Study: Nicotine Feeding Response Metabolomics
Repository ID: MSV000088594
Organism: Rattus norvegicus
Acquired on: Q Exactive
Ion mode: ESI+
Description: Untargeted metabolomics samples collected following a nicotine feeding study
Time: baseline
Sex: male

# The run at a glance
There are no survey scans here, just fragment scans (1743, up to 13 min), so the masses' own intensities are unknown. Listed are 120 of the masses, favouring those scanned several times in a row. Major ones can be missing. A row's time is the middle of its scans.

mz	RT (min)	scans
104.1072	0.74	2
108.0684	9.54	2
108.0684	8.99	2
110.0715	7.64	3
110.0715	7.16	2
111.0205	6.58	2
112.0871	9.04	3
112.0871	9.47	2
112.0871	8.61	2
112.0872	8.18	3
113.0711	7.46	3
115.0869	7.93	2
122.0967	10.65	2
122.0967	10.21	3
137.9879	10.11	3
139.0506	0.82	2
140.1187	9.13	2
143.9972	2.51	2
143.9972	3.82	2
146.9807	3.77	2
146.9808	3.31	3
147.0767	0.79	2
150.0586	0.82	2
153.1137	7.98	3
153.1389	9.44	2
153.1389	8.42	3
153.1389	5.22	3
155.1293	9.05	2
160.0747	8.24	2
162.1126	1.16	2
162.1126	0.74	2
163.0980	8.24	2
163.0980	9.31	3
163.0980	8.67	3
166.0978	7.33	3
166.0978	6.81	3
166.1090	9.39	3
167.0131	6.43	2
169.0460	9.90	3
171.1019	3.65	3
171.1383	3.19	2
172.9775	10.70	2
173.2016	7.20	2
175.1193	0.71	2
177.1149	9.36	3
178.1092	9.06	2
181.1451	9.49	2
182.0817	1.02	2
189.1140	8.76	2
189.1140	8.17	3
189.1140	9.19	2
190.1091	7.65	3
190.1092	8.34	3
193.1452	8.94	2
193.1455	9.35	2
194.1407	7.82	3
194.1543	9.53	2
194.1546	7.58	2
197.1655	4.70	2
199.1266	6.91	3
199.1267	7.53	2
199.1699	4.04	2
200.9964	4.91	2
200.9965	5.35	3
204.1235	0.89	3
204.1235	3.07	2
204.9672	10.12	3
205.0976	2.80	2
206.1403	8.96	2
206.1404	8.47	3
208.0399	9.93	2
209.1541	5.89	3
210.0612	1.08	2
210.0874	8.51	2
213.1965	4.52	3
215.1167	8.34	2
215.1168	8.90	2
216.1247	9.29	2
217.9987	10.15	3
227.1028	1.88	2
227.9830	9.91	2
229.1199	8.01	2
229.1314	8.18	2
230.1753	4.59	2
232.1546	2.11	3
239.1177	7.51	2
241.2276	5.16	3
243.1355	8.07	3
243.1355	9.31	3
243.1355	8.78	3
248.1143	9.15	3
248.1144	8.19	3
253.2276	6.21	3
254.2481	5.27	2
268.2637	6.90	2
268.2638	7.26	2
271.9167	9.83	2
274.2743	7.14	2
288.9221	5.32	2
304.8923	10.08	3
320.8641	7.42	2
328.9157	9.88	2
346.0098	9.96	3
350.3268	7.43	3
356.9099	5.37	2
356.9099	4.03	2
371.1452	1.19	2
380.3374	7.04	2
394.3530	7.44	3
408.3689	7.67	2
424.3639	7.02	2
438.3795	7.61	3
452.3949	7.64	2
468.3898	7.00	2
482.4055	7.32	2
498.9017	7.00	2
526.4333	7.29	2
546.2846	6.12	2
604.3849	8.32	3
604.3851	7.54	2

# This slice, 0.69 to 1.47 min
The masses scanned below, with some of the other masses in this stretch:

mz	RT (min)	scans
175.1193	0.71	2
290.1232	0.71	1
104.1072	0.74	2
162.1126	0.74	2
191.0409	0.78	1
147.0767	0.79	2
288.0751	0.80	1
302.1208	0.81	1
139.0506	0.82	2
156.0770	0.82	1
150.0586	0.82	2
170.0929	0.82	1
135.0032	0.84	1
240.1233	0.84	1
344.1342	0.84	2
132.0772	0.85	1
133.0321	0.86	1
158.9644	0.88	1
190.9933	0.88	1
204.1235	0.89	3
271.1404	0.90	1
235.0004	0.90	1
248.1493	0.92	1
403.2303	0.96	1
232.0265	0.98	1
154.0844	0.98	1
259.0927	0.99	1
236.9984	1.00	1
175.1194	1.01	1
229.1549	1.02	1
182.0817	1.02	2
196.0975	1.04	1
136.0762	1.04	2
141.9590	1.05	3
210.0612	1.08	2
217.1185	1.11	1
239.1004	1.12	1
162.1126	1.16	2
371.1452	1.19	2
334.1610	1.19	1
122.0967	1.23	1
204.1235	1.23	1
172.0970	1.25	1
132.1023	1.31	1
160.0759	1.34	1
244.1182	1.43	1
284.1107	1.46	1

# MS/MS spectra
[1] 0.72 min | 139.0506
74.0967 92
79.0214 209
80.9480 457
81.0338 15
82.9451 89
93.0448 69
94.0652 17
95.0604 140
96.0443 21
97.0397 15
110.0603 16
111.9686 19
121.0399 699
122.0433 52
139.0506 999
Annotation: Likely Urocanic acid, O=C(O)C=Cc1cnc[nH]1 (C6H6N2O2, [M+H]+).

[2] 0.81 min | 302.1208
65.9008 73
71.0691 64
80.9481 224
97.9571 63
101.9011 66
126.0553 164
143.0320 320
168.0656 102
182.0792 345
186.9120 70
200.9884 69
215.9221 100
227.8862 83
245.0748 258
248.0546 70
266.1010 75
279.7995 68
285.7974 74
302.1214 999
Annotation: The ion is C11H21NNaO7+. This ion alone may not settle the call.

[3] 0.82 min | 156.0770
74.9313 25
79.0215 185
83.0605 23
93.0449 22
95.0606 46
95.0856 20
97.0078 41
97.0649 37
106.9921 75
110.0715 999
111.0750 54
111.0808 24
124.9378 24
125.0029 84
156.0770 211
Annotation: Likely histidine, NC(Cc1c[nH]cn1)C(=O)O (C6H9N3O2, [M+H]+). This scan alone may not settle the call. (p = 0.88).
Chance of each structure for C6H9N3O2 [M+H]+: histidine, NC(Cc1c[nH]cn1)C(=O)O 88% | not listed 12%
Assigned peaks: 95.0606: C5H7N2+ loss of CH3NO2 | 110.0715: C5H8N3+ histidine immonium | 156.0770: C6H10N3O2+ (precursor)

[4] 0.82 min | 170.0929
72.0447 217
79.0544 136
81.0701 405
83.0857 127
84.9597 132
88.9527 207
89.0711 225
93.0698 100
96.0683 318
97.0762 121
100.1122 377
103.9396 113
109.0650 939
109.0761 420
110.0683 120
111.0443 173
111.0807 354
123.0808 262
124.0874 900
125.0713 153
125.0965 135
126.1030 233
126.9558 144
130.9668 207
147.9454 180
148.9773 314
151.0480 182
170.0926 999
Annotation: Likely formula C7H11N3O2 ([M+H]+, ion C7H12N3O2+).

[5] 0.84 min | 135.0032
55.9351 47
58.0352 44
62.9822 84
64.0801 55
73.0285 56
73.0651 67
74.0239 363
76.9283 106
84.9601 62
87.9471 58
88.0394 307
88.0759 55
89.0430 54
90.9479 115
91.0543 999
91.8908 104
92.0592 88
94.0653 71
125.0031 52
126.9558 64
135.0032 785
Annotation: Unknown.

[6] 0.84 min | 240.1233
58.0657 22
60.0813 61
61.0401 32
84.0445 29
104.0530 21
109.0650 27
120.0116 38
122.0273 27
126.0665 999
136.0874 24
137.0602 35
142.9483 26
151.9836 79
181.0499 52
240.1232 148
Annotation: The ion is C12H18NO4+. This scan alone may not settle the call.

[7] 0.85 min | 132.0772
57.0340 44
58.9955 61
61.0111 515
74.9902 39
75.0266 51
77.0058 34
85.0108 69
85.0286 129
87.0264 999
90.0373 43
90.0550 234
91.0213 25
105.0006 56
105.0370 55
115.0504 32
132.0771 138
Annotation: The ion is C4H10N3O2+. Much of the strong signal is not assigned to this ion.

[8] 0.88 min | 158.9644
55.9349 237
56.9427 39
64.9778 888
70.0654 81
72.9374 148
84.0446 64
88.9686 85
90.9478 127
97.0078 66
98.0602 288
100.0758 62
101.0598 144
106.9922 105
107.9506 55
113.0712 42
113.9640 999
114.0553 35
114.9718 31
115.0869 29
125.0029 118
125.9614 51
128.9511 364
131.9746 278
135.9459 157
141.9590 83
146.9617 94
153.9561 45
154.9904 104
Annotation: Reads as salt cluster ion. (p = 0.80)

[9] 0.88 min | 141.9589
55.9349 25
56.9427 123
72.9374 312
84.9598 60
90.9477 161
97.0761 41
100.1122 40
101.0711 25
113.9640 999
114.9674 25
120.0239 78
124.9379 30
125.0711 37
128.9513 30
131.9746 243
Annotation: Reads as inorganic or metal-containing ion. (p = 0.80)

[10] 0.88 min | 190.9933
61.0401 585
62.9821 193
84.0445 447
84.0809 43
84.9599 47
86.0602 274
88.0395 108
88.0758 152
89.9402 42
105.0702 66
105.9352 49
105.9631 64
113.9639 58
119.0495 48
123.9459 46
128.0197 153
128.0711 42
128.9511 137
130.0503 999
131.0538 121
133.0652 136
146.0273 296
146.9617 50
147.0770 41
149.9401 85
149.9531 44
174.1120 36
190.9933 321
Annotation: Unknown.

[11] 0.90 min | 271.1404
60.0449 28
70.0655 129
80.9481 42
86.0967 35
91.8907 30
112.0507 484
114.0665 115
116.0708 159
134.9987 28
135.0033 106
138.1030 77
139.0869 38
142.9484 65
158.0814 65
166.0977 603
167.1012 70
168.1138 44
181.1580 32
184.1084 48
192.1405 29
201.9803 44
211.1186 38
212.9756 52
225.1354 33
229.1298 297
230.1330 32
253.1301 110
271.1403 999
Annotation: Likely formula C11H18N4O4 ([M+H]+, ion C11H19N4O4+). (p = 0.89).
Chance of each structure for C11H18N4O4 [M+H]+: CC(=O)NC(CCCN=C1NC(=O)C(C)N1)C(=O)O (in silico) 20% | not listed 80%
Assigned peaks: 60.0449: C2H6NO+ | 70.0655: C4H8N+ | 86.0967: C5H12N+ | 112.0507: C4H6N3O+ | 114.0665: C4H8N3O+ | 116.0708: C5H10NO2+ | 138.1030: C7H12N3+ | 139.0869: C7H11N2O+ | 158.0814: C7H12NO3+ | 166.0977: C8H12N3O+ | 168.1138: C8H14N3O+ | 184.1084: C8H14N3O2+ loss of C3H5NO2 | 211.1186: C9H15N4O2+ loss of C2H4O2 | 225.1354: C10H17N4O2+ loss of CH2O2 | 229.1298: C9H17N4O3+ loss of C2H2O | 253.1301: C11H17N4O3+ loss of H2O | 271.1403: C11H19N4O4+ (precursor)

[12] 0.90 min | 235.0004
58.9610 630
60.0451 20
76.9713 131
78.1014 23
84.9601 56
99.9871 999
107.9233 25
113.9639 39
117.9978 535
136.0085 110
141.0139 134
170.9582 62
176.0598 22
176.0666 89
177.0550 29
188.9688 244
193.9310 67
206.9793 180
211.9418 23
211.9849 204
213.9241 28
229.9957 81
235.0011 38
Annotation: Reads as inorganic or metal-containing ion. (p = 0.80)

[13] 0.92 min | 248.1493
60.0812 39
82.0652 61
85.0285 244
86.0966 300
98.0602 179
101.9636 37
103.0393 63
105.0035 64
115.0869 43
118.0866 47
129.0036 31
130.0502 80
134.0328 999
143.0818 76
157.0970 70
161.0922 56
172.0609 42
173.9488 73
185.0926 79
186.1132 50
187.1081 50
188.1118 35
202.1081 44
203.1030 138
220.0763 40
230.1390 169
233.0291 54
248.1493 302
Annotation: The ion is C11H22NO5+. This scan alone may not settle the call.

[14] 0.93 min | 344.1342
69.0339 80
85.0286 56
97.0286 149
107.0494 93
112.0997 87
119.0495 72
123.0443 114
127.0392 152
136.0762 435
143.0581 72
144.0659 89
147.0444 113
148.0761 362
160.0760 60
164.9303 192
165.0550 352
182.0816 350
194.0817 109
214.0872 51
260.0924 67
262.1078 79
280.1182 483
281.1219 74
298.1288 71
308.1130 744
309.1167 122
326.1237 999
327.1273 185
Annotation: Likely formula C15H21NO8 ([M+H]+, ion C15H22NO8+). (p = 0.97).
Chance of each structure for C15H21NO8 [M+H]+: N-(1-deoxy-fructopyranos-1-yl)-tyrosine betaine, O=C(O)C(Cc1ccc(O)cc1)NCC1(O)OCC(O)C(O)C1O 18% | N-Fructosyl tyrosine, O=C(O)C(Cc1ccc(O)cc1)NCC1(O)OC(CO)C(O)C1O 17% | O=C(O)C(Cc1ccc(O)cc1)NCC(=O)C(O)C(O)C(O)CO 3% | not listed 62%
Assigned peaks: 69.0339: C4H5O+ | 85.0286: C4H5O2+ | 97.0286: C5H5O2+ | 107.0494: C7H7O+ | 119.0495: C8H7O+ | 123.0443: C7H7O2+ | 127.0392: C6H7O3+ | 136.0762: C8H10NO+ | 144.0659: C6H10NO3+ | 147.0444: C9H7O2+ | 148.0761: C9H10NO+ | 160.0760: C10H10NO+ | 165.0550: C9H9O3+ | 182.0816: C9H12NO3+ | 194.0817: C10H12NO3+ | 214.0872: C13H12NO2+ | 260.0924: C14H14NO4+ | 262.1078: C14H16NO4+ | 280.1182: C14H18NO5+ loss of CH2O2 + H2O | 298.1288: C14H20NO6+ loss of CH2O2 | 308.1130: C15H18NO6+ loss of 2 H2O | 326.1237: C15H20NO7+ loss of H2O

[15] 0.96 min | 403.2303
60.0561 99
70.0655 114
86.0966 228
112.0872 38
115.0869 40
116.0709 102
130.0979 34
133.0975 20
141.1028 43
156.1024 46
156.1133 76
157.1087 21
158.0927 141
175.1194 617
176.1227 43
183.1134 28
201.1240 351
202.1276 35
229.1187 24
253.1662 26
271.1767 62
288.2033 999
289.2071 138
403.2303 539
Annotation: [M+H]+ of C16H30N6O6; a weak lead is aspartylleucylarginine, CC(C)CC(NC(=O)C(N)CC(=O)O)C(=O)NC(CCCN=C(N)N)C(=O)O or something close to it. (p = 0.52).
Chance of each structure for C16H30N6O6 [M+H]+: aspartylleucylarginine, CC(C)CC(NC(=O)C(N)CC(=O)O)C(=O)NC(CCCN=C(N)N)C(=O)O 29% | Asp-Ile-Arg, CCC(C)C(NC(=O)C(N)CC(=O)O)C(=O)NC(CCCN=C(N)N)C(=O)O 10% | not listed 61%
Assigned peaks: 70.0655: C4H8N+ | 86.0966: C5H12N+ | 115.0869: C5H11N2O+ | 116.0709: C5H10NO2+ | 141.1028: C7H13N2O+ | 156.1024: C8H14NO2+ | 156.1133: C7H14N3O+ | 158.0927: C6H12N3O2+ | 175.1194: C6H15N4O2+ | 201.1240: C9H17N2O3+ | 271.1767: C12H23N4O3+ | 288.2033: C12H26N5O3+ | 403.2303: C16H31N6O6+ (precursor)

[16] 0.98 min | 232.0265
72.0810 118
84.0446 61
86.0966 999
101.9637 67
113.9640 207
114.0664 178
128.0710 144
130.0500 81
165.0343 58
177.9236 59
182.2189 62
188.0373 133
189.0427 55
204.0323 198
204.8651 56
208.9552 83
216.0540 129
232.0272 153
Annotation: Precursor loses CO to 204.0323, CO2 to 188.0373. By mass alone: 130.0500 C5H8NO3+, 128.0710 C6H10NO2+, 84.0446 C4H6NO+.

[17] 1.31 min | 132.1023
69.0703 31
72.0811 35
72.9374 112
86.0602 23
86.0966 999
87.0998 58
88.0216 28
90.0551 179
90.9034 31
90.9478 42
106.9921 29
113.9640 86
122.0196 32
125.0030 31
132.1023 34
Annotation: Likely formula C6H13NO2 ([M+H]+, ion C6H14NO2+). (p = 0.97).
Chance of each structure for C6H13NO2 [M+H]+: Leucine, CC(C)CC(N)C(=O)O 29% | Isoleucine, CCC(C)C(N)C(=O)O 12% | Norleucine, CCCCC(N)C(=O)O 5% | not listed 54%
Assigned peaks: 86.0966: C5H12N+ loss of CH2O2 | 90.0551: C3H8NO2+ loss of C3H6 | 132.1023: C6H14NO2+ (precursor)

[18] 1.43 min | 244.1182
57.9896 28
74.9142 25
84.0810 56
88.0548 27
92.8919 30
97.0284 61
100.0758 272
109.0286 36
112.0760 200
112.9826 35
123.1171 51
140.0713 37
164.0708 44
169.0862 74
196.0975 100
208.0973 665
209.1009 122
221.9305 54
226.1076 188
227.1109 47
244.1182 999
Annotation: The ion is C11H18NO5+. (p = 0.99).
Chance of each structure for C11H19NO6 [M+H-H2O]+: O=C1CCCCN1CC1(O)OC(CO)C(O)C1O (in silico) 9% | O=C1CCCCN1CC1(O)OCC(O)C(O)C1O (in silico) 4% | not listed 87%
Assigned peaks: 84.0810: C5H10N+ | 97.0284: C5H5O2+ | 100.0758: C5H10NO+ | 109.0286: C6H5O2+ | 112.0760: C6H10NO+ | 123.1171: C9H15+ | 140.0713: C7H10NO2+ | 164.0708: C9H10NO2+ | 169.0862: C9H13O3+ loss of C2H5NO2 | 196.0975: C10H14NO3+ loss of CH4O2 | 208.0973: C11H14NO3+ loss of 2 H2O | 226.1076: C11H16NO4+ loss of H2O | 244.1182: C11H18NO5+ (precursor)

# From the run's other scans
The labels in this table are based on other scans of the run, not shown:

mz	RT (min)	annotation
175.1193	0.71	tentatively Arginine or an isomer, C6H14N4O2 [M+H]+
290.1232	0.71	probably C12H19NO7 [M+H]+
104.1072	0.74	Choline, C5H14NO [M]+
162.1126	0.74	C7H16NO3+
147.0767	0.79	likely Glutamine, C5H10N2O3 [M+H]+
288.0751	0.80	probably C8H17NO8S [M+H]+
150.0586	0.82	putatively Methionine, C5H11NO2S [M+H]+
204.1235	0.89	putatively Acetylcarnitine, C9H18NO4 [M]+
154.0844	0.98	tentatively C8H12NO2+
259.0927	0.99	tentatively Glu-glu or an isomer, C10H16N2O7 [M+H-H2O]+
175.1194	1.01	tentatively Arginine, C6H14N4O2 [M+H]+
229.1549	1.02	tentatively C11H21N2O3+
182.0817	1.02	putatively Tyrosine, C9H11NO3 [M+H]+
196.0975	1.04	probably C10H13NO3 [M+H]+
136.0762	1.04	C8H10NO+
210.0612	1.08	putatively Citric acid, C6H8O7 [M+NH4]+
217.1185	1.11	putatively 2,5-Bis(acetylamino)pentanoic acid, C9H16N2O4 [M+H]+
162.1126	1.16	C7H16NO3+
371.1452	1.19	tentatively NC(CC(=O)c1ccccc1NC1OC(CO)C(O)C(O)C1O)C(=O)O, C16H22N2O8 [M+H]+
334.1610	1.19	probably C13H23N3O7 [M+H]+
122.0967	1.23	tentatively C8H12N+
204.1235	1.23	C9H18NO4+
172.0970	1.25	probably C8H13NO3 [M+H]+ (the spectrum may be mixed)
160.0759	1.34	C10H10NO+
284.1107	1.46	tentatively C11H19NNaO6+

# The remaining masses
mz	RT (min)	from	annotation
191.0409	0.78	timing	probably [M+2Na-H]+ of the molecule that gives 147.0767 (likely Glutamine)
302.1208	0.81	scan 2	probably C11H21NNaO7+
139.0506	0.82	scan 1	likely Urocanic acid, C6H6N2O2 [M+H]+
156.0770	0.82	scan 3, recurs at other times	likely histidine, C6H9N3O2 [M+H]+ (perhaps background, or a peak's tail)
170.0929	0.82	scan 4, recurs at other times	probably C7H11N3O2 [M+H]+ (perhaps background, or a peak's tail)
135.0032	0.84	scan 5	unknown
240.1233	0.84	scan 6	probably C12H18NO4+
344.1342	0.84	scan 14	probably C15H21NO8 [M+H]+
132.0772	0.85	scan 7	probably C4H10N3O2+ (the spectrum may be mixed)
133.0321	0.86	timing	probably [M+H-NH3]+ of the molecule that gives 150.0586 (putatively Methionine)
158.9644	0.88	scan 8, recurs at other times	probably a salt cluster ion (perhaps background, or a peak's tail)
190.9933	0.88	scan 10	unknown
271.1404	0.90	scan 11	probably C11H18N4O4 [M+H]+
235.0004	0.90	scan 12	probably an inorganic or metal-containing ion
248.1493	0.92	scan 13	probably C11H22NO5+
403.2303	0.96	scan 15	tentatively aspartylleucylarginine or an isomer, C16H30N6O6 [M+H]+
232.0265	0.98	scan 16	unknown
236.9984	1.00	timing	probably [M+2Na-H]+ of the molecule that gives 210.0612 (putatively Citric acid)
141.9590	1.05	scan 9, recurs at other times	probably an inorganic or metal-containing ion (perhaps background, or a peak's tail)
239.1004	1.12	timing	probably [M+Na]+ of the molecule that gives 217.1185 (putatively 2,5-Bis(acetylamino)pentanoic acid)
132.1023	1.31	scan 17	probably C6H13NO2 [M+H]+
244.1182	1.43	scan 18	C11H18NO5+

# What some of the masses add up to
- At 0.79 min, 2 masses probably come from one molecule, likely Glutamine (C5H10N2O3): 147.0767 [M+H]+ and 191.0409 [M+2Na-H]+.
- At 0.82 min, 2 masses probably come from one molecule, putatively Methionine (C5H11NO2S): 150.0586 [M+H]+ and 133.0321 [M+H-NH3]+.
- At 1.08 min, 2 masses probably come from one molecule, putatively Citric acid (C6H8O7): 210.0612 [M+NH4]+ and 236.9984 [M+2Na-H]+.
- At 1.11 min, 2 masses probably come from one molecule, putatively 2,5-Bis(acetylamino)pentanoic acid (C9H16N2O4): 217.1185 [M+H]+ and 239.1004 [M+Na]+.